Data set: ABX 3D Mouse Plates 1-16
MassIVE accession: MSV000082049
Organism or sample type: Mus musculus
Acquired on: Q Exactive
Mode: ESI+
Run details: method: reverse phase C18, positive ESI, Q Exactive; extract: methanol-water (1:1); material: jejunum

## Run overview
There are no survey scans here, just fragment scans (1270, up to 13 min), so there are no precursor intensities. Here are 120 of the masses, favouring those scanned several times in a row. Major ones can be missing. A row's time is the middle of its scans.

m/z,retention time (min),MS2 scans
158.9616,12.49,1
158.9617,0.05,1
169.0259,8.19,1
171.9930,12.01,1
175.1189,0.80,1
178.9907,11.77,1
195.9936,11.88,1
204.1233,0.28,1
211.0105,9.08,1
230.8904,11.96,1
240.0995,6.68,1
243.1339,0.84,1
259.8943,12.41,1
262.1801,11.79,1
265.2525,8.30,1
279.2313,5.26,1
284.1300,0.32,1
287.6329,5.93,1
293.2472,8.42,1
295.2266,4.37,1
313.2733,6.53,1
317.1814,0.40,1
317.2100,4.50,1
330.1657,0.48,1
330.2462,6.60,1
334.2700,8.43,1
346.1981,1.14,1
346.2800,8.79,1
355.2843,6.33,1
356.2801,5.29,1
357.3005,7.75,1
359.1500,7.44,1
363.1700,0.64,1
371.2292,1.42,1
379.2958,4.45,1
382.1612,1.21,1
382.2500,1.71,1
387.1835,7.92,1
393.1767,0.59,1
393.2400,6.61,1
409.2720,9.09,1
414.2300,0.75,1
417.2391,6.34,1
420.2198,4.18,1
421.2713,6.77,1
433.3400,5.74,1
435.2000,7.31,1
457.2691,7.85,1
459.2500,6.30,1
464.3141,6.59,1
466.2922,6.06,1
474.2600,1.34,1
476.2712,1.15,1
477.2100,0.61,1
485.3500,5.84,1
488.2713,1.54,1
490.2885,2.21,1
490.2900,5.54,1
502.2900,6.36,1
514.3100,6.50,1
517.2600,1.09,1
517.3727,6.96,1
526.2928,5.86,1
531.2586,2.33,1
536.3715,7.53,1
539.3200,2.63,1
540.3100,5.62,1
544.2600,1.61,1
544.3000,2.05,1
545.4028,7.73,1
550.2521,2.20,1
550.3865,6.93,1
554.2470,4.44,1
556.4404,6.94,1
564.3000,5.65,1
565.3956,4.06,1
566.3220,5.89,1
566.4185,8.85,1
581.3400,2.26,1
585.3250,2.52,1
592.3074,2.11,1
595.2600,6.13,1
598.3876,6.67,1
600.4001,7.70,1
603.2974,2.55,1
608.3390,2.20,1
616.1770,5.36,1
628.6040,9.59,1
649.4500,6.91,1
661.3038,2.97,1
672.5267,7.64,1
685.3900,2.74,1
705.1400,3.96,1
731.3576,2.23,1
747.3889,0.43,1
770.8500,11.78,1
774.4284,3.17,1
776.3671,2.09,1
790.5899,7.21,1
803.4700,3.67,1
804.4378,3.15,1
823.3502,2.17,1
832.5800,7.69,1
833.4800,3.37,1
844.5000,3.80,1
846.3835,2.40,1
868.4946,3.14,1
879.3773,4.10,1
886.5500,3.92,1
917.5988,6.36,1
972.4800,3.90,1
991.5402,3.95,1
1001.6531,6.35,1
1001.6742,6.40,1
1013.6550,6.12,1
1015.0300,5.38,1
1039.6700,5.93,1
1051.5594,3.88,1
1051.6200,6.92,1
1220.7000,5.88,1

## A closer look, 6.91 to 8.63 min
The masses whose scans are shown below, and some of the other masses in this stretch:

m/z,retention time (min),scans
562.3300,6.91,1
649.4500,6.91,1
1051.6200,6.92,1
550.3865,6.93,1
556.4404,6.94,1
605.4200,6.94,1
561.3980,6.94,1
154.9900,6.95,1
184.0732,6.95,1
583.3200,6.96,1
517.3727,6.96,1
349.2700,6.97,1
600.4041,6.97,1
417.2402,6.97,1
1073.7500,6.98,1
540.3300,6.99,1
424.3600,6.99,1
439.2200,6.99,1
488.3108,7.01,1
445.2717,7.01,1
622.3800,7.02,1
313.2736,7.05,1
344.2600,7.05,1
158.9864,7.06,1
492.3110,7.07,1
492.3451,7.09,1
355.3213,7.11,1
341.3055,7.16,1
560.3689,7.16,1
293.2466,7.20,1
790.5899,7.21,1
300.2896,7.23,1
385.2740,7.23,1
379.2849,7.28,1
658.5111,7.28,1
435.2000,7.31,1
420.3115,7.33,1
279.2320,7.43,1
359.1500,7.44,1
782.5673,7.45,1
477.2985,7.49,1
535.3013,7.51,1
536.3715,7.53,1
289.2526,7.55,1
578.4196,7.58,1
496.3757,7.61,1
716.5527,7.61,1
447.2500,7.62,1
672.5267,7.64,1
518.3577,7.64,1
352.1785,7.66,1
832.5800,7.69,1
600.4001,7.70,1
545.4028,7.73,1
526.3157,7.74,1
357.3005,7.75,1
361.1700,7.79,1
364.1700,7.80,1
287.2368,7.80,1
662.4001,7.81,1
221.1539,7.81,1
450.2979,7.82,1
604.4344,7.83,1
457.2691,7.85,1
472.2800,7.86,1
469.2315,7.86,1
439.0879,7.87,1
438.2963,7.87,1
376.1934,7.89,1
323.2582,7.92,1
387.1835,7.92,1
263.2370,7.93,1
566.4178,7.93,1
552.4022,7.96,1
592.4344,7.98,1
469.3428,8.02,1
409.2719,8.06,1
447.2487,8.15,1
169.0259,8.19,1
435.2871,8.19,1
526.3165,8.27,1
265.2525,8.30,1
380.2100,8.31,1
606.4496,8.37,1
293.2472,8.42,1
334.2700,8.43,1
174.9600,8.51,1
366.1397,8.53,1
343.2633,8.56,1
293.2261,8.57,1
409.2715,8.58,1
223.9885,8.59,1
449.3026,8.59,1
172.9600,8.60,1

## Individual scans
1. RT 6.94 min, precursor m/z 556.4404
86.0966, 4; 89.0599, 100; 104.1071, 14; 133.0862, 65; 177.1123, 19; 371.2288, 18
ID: [M+NH4]+ of C28H58O9; probably Octaethylene glycol monododecyl ether, CCCCCCCCCCCCOCCOCCOCCOCCOCCOCCOCCOCCO or a near isomer. (p = 0.73). Class: Organooxygen compounds.
Peak formulas, by exact mass:
89.0599 C4H9O2+
133.0862 C6H13O3+
177.1123 C8H17O4+
371.2288 C16H35O9+

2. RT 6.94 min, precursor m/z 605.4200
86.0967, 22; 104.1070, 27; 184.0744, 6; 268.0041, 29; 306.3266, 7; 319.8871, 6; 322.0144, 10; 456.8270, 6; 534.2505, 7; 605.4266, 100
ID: Best ion formula, uncertain: C35H58N4NaOS+. This scan alone may not settle the call.

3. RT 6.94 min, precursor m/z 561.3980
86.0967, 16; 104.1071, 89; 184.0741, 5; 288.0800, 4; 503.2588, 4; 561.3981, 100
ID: By mass alone: 104.1071 C5H14NO+, 86.0967 C5H12N+.

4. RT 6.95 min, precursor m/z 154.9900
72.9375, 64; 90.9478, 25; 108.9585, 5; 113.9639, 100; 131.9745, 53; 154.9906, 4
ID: Reads as inorganic or metal-containing ion. (p = 0.80)

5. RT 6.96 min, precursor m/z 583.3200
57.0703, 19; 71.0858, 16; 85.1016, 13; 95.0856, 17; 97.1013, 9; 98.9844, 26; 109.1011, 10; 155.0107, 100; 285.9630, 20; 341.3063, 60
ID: By mass alone: 109.1011 C8H13+, 97.1013 C7H13+, 95.0856 C7H11+, 85.1016 C6H13+, 71.0858 C5H11+, 57.0703 C4H9+.

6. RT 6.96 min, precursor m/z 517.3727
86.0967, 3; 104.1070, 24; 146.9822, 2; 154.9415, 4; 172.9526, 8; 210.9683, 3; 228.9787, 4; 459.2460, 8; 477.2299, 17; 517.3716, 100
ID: By mass alone: 104.1070 C5H14NO+, 86.0967 C5H12N+.

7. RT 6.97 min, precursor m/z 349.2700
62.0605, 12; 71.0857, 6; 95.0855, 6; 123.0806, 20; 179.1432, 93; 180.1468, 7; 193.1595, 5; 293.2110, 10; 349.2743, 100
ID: By mass alone: 123.0806 C8H11O+, 95.0855 C7H11+, 71.0857 C5H11+, 62.0605 C2H8NO+.

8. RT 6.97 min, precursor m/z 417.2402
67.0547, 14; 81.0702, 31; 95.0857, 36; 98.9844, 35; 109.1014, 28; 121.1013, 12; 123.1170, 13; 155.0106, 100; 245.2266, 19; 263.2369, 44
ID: Best ion formula, uncertain: C21H38O6P+. (p = 0.64).
Peak formulas, by exact mass:
67.0547 C5H7+
81.0702 C6H9+
95.0857 C7H11+
98.9844 H4O4P+
109.1014 C8H13+
121.1013 C9H13+
123.1170 C9H15+
155.0106 C3H8O5P+
245.2266 C18H29+
263.2369 C18H31O+
Possible structures for C21H37O6P [M+H]+ (probability):
43% CPA(18:2(9Z,12Z)/0:0), CCCCCC=CCC=CCCCCCCCC(=O)OCC1COP(=O)(O)O1
57% other

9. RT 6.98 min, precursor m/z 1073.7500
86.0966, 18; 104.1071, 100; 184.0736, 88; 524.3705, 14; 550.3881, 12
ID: By mass alone: 104.1071 C5H14NO+, 86.0966 C5H12N+.

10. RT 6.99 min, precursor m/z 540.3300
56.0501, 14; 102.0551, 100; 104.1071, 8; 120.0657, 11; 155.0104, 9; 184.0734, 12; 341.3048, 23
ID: Likely formula C25H50NO9P ([M+H]+, ion C25H51NO9P+). (p = 0.98). Class: Glycerophospholipids.
Peak formulas, by exact mass:
56.0501 C3H6N+
102.0551 C4H8NO2+
104.1071 C5H14NO+
120.0657 C4H10NO3+
155.0104 C3H8O5P+
184.0734 C5H15NO4P+
341.3048 C21H41O3+
Possible structures for C25H50NO9P [M+H]+ (probability):
28% CCCCCCCCCCCCCCCCCC(=O)OCC(O)COP(=O)(O)OC(C)C(N)C(=O)O
9% CCCCCCCCCCCCCCCCCC(=O)OCC(O)COP(=O)(O)OCC(NC)C(=O)O
3% CCCCCCCCCCCCCCCCCC(=O)OCC(O)COP(=O)(O)OCC(N)C(=O)OC
60% other

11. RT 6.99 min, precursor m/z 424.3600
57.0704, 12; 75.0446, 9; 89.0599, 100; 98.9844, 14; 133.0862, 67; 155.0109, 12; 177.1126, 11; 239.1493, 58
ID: By mass alone: 133.0862 C6H13O3+, 89.0599 C4H9O2+, 75.0446 C3H7O2+, 57.0704 C4H9+.

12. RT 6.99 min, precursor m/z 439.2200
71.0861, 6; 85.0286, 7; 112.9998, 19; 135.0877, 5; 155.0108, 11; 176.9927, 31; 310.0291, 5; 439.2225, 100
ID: Best ion formula, uncertain: C21H37NaO6P+. This scan alone may not settle the call. (p = 0.66).
Peak formulas, by exact mass:
71.0861 C5H11+
85.0286 C4H5O2+
176.9927 C3H7NaO5P+
439.2225 precursor
Possible structures for C21H37O6P [M+Na]+ (probability):
15% CPA(18:2(9Z,12Z)/0:0), CCCCCC=CCC=CCCCCCCCC(=O)OCC1COP(=O)(O)O1
85% other

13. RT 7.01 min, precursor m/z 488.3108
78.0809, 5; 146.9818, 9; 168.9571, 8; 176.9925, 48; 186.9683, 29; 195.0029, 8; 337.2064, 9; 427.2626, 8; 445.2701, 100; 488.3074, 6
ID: A weak lead: LPE O-18:1, C23H48NO6P, [M+Na]+. (p = 0.69).
Peak formulas, by exact mass:
146.9818 C2H5NaO4P+
176.9925 C3H7NaO5P+
195.0029 C3H9NaO6P+
445.2701 C21H43NaO6P+ (C2H5N lost)
488.3074 precursor

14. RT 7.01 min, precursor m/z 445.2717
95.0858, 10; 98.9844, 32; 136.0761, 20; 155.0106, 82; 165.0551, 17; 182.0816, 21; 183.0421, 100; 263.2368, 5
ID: By mass alone: 136.0761 C8H10NO+, 95.0858 C7H11+.

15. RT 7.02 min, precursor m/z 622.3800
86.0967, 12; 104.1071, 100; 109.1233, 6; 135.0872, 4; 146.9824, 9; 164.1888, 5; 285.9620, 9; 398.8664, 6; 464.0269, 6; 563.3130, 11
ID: By mass alone: 104.1071 C5H14NO+, 86.0967 C5H12N+.

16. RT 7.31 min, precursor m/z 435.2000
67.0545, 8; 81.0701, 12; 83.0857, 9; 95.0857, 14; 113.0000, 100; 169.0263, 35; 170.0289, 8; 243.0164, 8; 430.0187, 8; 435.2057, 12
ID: Ranked ion formulas (unconfirmed): C16H36O11P+, score 0.11. By mass alone: 95.0857 C7H11+, 83.0857 C6H11+, 81.0701 C6H9+, 67.0545 C5H7+.

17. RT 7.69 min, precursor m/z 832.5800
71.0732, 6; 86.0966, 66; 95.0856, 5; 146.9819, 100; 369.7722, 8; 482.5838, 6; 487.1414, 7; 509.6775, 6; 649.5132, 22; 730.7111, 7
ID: Likely the lipid PC 38:4 (C46H84NO8P, [M+Na]+). This ion alone may not settle the call. (p = 0.76).
Peak formulas, by exact mass:
86.0966 C5H12N+
95.0856 C7H11+
146.9819 C2H5NaO4P+

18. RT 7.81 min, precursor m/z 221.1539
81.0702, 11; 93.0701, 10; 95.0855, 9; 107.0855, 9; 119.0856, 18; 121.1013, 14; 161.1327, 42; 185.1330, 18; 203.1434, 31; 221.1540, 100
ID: Composition C14H21O2+; not identified further. (p = 1.00).
Peak formulas, by exact mass:
81.0702 C6H9+
93.0701 C7H9+
95.0855 C7H11+
107.0855 C8H11+
119.0856 C9H11+
121.1013 C9H13+
161.1327 C12H17+ (C2H4O2 lost)
185.1330 C14H17+ (2 H2O lost)
203.1434 C14H19O+ (H2O lost)
221.1540 precursor

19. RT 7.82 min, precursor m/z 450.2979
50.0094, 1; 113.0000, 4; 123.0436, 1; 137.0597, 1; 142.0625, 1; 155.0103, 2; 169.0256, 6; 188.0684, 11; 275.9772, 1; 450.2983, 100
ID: Likely the lipid FA 18:2 amide of phenylalanine (C27H41NO3, [M+Na]+). This ion alone may not settle the call. (p = 0.86).
Peak formulas, by exact mass:
123.0436 C7H7O2+
137.0597 C8H9O2+
142.0625 C8H9NNa+
169.0256 C9H6NaO2+
188.0684 C9H11NNaO2+
450.2983 precursor

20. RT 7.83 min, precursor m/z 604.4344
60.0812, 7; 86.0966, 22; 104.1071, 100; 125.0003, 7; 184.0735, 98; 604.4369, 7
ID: LPC 24:2, C32H62NO7P, [M+H]+; lysophosphatidylcholine by its class-specific fragments. Double-bond position and branching are not determined.
Peak formulas, by exact mass:
60.0812 C3H10N+
86.0966 C5H12N+
104.1071 C5H14NO+
125.0003 C2H6O4P+
184.0735 C5H15NO4P+
604.4369 precursor

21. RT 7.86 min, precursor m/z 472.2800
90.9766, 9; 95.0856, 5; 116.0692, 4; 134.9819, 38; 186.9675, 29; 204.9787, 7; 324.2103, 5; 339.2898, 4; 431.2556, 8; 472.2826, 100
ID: Appears at about the same time as scan 19, and together they fit one molecule, C27H41NO3, as [M+Na]+ there and [M+2Na-H]+ here. From this scan alone: Best ion formula, uncertain: C22H44NNaO6P+. This ion alone may not settle the call. (p = 0.52).
Peak formulas, by exact mass:
95.0856 C7H11+
134.9819 CH5NaO4P+
339.2898 C21H39O3+
472.2826 precursor

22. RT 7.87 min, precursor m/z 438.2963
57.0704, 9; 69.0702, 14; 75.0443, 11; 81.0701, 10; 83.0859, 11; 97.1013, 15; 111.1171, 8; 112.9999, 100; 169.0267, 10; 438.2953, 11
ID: Best ion formula, uncertain: C21H45NO6P+. This scan alone may not settle the call. (p = 0.65).
Peak formulas, by exact mass:
57.0704 C4H9+
69.0702 C5H9+
75.0443 C3H7O2+
81.0701 C6H9+
83.0859 C6H11+
97.1013 C7H13+
111.1171 C8H15+
112.9999 CH6O4P+
169.0267 C4H10O5P+
438.2953 precursor

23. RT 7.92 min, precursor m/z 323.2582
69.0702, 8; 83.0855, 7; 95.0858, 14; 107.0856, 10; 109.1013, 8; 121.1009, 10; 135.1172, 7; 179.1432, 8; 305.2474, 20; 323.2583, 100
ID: Composition C20H35O3+; not identified further. (p = 1.00). Class: Hydroxy acids and derivatives.
Peak formulas, by exact mass:
69.0702 C5H9+
83.0855 C6H11+
95.0858 C7H11+
107.0856 C8H11+
109.1013 C8H13+
121.1009 C9H13+
135.1172 C10H15+
179.1432 C12H19O+
305.2474 C20H33O2+ (H2O lost)
323.2583 precursor

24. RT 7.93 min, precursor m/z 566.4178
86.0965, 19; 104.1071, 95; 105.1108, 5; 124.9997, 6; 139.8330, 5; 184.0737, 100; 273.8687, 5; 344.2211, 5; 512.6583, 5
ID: Fragments are those of a lysophosphatidylcholine. Mass fits LPC 21:0, C29H60NO7P, as [M+H]+.
Peak formulas, by exact mass:
86.0965 C5H12N+
104.1071 C5H14NO+
124.9997 C2H6O4P+
184.0737 C5H15NO4P+
344.2211 C14H35NO6P+

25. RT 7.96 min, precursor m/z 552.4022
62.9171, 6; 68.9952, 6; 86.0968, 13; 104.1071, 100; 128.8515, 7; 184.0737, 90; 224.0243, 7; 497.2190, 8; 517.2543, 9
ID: Fragments are those of a lysophosphatidylcholine. Mass fits LPC 20:0, C28H58NO7P, as [M+H]+. Branching and the place of the chain on the backbone are not determined.
Peak formulas, by exact mass:
86.0968 C5H12N+
104.1071 C5H14NO+
184.0737 C5H15NO4P+

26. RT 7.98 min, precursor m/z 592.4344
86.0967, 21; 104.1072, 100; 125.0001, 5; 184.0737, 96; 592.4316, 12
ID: Fragments are those of a lysophosphatidylcholine. Mass fits LPC 23:1, C31H62NO7P, as [M+H]+.
Peak formulas, by exact mass:
86.0967 C5H12N+
104.1072 C5H14NO+
125.0001 C2H6O4P+
184.0737 C5H15NO4P+
592.4316 precursor

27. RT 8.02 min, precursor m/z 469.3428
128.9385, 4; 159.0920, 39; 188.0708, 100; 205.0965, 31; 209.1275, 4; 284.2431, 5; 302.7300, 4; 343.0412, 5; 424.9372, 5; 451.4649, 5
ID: Likely formula C29H44N2O3 ([M+H]+, ion C29H45N2O3+). (p = 0.95). Class: Carboxylic acids and derivatives.
Peak formulas, by exact mass:
159.0920 C10H11N2+
188.0708 C11H10NO2+
205.0965 C11H13N2O2+

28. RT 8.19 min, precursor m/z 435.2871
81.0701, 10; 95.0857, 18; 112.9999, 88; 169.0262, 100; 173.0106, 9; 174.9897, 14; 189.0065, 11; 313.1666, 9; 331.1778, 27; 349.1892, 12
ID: Likely formula C22H43O6P ([M+H]+, ion C22H44O6P+). (p = 0.93).
Peak formulas, by exact mass:
81.0701 C6H9+
95.0857 C7H11+
112.9999 CH6O4P+
169.0262 C4H10O5P+
Possible structures for C22H43O6P [M+H]+ (probability):
15% CCCCCCCCC=CCCCCCCC=COCC(O)COP(=O)(O)OC (in silico)
85% other

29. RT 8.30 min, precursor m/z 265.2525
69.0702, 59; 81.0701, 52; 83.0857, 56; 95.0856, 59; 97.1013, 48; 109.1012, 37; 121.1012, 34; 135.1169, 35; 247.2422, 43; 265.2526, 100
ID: [M+H-H2O]+ of FA 18:1, C18H34O2; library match, given at the level the spectrum supports. Compound class: fatty acid.
Peak formulas, by exact mass:
69.0702 C5H9+
81.0701 C6H9+
83.0857 C6H11+
95.0856 C7H11+
97.1013 C7H13+
109.1012 C8H13+
121.1012 C9H13+
135.1169 C10H15+
247.2422 C18H31+ (H2O lost)
265.2526 precursor

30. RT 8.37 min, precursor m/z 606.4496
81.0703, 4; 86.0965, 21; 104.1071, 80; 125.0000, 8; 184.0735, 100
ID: LPC 24:1, C32H64NO7P, [M+H]+; lysophosphatidylcholine by its class-specific fragments.
Peak formulas, by exact mass:
81.0703 C6H9+
86.0965 C5H12N+
104.1071 C5H14NO+
125.0000 C2H6O4P+
184.0735 C5H15NO4P+

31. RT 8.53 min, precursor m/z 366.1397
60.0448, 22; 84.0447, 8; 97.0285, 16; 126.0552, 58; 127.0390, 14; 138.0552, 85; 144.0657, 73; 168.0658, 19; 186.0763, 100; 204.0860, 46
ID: Composition C14H24NO10+; not identified further. (p = 1.00). Class: Organooxygen compounds.
Peak formulas, by exact mass:
60.0448 C2H6NO+
84.0447 C4H6NO+
97.0285 C5H5O2+
126.0552 C6H8NO2+
127.0390 C6H7O3+
138.0552 C7H8NO2+
144.0657 C6H10NO3+
168.0658 C8H10NO3+
186.0763 C8H12NO4+
204.0860 C8H14NO5+

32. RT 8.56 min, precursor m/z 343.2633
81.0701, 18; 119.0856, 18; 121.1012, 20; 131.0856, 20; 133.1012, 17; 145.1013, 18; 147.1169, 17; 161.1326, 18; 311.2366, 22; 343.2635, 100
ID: A weak lead: FA 22:6 methyl ester, C23H34O2, [M+H]+. (p = 0.55).
Peak formulas, by exact mass:
81.0701 C6H9+
119.0856 C9H11+
121.1012 C9H13+
131.0856 C10H11+
133.1012 C10H13+
145.1013 C11H13+
147.1169 C11H15+
161.1326 C12H17+
311.2366 C22H31O+ (CH4O lost)
343.2635 precursor

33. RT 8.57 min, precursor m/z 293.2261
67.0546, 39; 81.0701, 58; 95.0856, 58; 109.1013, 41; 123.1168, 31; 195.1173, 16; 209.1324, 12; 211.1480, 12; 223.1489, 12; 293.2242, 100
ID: Ranked ion formulas (unconfirmed): C22H29+, score 0.88. Assuming C22H29+: fragments: 223.1489 C17H19+, 211.1480 C16H19+, 209.1324 C16H17+, 195.1173 C15H15+, 123.1168 C9H15+, 109.1013 C8H13+, 95.0856 C7H11+, 81.0701 C6H9+, 67.0546 C5H7+.

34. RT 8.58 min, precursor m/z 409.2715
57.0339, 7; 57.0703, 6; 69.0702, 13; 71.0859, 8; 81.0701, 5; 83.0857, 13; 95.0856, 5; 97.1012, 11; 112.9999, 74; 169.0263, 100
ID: Likely formula C20H41O6P ([M+H]+, ion C20H42O6P+). (p = 0.90).
Peak formulas, by exact mass:
57.0339 C3H5O+
57.0703 C4H9+
69.0702 C5H9+
71.0859 C5H11+
81.0701 C6H9+
83.0857 C6H11+
95.0856 C7H11+
97.1012 C7H13+
112.9999 CH6O4P+
169.0263 C4H10O5P+
Possible structures for C20H41O6P [M+H]+ (probability):
19% CCCCCCCCCCCCCCCC1OCC(COP(=O)(O)OC)O1 (in silico)
81% other

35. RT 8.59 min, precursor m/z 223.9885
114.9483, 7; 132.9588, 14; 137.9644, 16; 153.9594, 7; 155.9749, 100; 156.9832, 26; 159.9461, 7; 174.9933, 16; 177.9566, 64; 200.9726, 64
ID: Reads as inorganic or metal-containing ion. (p = 0.80)

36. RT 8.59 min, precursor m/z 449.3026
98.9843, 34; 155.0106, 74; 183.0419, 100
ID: Best ion formula, uncertain: C23H46O6P+. This scan alone may not settle the call. (p = 0.72).
Peak formulas, by exact mass:
98.9843 H4O4P+
155.0106 C3H8O5P+
183.0419 C5H12O5P+

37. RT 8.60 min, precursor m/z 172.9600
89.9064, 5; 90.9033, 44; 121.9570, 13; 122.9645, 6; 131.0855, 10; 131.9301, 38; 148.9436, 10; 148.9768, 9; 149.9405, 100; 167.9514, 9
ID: Reads as inorganic or metal-containing ion. (p = 0.80)

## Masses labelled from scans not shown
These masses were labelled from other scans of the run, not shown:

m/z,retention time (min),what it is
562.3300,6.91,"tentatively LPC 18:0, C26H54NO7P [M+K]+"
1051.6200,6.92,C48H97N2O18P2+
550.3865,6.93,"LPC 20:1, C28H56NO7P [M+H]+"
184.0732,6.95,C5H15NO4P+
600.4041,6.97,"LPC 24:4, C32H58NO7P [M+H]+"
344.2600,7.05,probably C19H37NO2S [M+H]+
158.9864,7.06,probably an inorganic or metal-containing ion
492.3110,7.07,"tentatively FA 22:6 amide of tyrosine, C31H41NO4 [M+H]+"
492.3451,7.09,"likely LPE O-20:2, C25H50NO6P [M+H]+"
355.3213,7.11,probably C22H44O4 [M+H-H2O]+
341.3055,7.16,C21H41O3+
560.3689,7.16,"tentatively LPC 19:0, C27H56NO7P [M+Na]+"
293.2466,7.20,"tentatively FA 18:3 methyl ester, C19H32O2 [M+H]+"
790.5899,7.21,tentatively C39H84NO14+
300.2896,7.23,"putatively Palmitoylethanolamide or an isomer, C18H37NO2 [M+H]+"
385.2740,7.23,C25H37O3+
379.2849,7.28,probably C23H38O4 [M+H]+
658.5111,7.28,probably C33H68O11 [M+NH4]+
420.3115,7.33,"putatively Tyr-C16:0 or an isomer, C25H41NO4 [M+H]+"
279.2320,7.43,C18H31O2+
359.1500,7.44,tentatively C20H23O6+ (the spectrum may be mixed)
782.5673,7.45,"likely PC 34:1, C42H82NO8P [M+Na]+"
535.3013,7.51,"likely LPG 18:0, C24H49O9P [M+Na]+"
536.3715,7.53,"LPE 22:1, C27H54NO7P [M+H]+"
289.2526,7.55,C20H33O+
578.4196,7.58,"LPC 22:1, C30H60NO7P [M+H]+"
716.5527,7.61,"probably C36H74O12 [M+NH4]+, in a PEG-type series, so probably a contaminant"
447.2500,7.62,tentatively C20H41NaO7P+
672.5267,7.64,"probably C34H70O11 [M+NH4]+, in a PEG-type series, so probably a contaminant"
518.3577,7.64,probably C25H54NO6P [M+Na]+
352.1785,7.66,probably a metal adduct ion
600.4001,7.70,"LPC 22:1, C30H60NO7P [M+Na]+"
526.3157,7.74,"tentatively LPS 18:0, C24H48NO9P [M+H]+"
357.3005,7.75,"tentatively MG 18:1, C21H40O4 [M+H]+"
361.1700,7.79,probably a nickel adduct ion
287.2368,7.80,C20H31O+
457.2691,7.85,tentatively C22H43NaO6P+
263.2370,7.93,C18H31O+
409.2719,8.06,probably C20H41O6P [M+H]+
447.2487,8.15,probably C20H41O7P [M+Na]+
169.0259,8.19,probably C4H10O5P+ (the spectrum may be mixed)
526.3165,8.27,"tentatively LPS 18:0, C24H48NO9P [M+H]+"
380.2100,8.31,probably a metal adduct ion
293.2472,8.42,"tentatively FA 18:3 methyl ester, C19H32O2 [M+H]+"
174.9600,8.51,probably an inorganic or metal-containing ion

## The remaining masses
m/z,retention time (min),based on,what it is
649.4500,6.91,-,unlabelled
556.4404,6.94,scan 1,"likely Octaethylene glycol monododecyl ether or an isomer, C28H58O9 [M+NH4]+, usually a lab contaminant"
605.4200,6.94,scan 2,tentatively C35H58N4NaOS+
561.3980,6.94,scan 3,unlabelled
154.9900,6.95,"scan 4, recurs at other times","probably an inorganic or metal-containing ion (perhaps background, or a peak's tail)"
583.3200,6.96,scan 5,unlabelled
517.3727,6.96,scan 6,unlabelled
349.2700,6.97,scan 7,unlabelled
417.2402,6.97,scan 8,tentatively C21H38O6P+
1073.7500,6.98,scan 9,unlabelled
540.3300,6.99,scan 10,probably C25H50NO9P [M+H]+
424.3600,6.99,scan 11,unlabelled
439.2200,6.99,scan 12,tentatively C21H37NaO6P+
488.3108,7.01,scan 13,"tentatively LPE O-18:1, C23H48NO6P [M+Na]+"
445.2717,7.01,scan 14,unlabelled
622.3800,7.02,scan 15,unlabelled
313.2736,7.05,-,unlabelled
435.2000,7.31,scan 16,unlabelled
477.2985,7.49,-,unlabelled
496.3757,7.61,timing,probably [M+H]+ of the molecule that gives 518.3577 (C25H54NO6P)
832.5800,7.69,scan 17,"likely PC 38:4, C46H84NO8P [M+Na]+"
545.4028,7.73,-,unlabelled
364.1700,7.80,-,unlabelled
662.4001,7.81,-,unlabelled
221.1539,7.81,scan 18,C14H21O2+
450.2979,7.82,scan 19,"likely FA 18:2 amide of phenylalanine, C27H41NO3 [M+Na]+"
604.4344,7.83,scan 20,"LPC 24:2, C32H62NO7P [M+H]+"
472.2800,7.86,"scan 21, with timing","tentatively C22H44NNaO6P+, though it may just be [M+2Na-H]+ of the molecule that gives 450.2979 (likely FA 18:2 amide of phenylalanine)"
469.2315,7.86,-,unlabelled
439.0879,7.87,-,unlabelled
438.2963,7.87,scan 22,tentatively C21H45NO6P+
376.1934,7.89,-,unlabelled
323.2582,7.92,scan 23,C20H35O3+
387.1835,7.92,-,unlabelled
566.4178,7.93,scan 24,"LPC 21:0, C29H60NO7P [M+H]+"
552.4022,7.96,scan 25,"LPC 20:0, C28H58NO7P [M+H]+"
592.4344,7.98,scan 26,"LPC 23:1, C31H62NO7P [M+H]+"
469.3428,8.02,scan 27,probably C29H44N2O3 [M+H]+
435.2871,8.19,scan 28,probably C22H43O6P [M+H]+
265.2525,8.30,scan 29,"putatively FA 18:1, C18H34O2 [M+H-H2O]+"
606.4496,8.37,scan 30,"LPC 24:1, C32H64NO7P [M+H]+"
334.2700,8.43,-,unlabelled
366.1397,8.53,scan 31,C14H24NO10+
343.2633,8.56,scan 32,"tentatively FA 22:6 methyl ester, C23H34O2 [M+H]+"
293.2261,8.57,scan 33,unlabelled
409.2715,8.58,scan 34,probably C20H41O6P [M+H]+
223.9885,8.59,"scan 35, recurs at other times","probably an inorganic or metal-containing ion (perhaps background, or a peak's tail)"
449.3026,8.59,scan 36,tentatively C23H46O6P+
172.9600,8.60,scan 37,probably an inorganic or metal-containing ion

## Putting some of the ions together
- At 7.64 min, 2 masses probably come from one molecule, C25H54NO6P: 518.3577 [M+Na]+ and 496.3757 [M+H]+.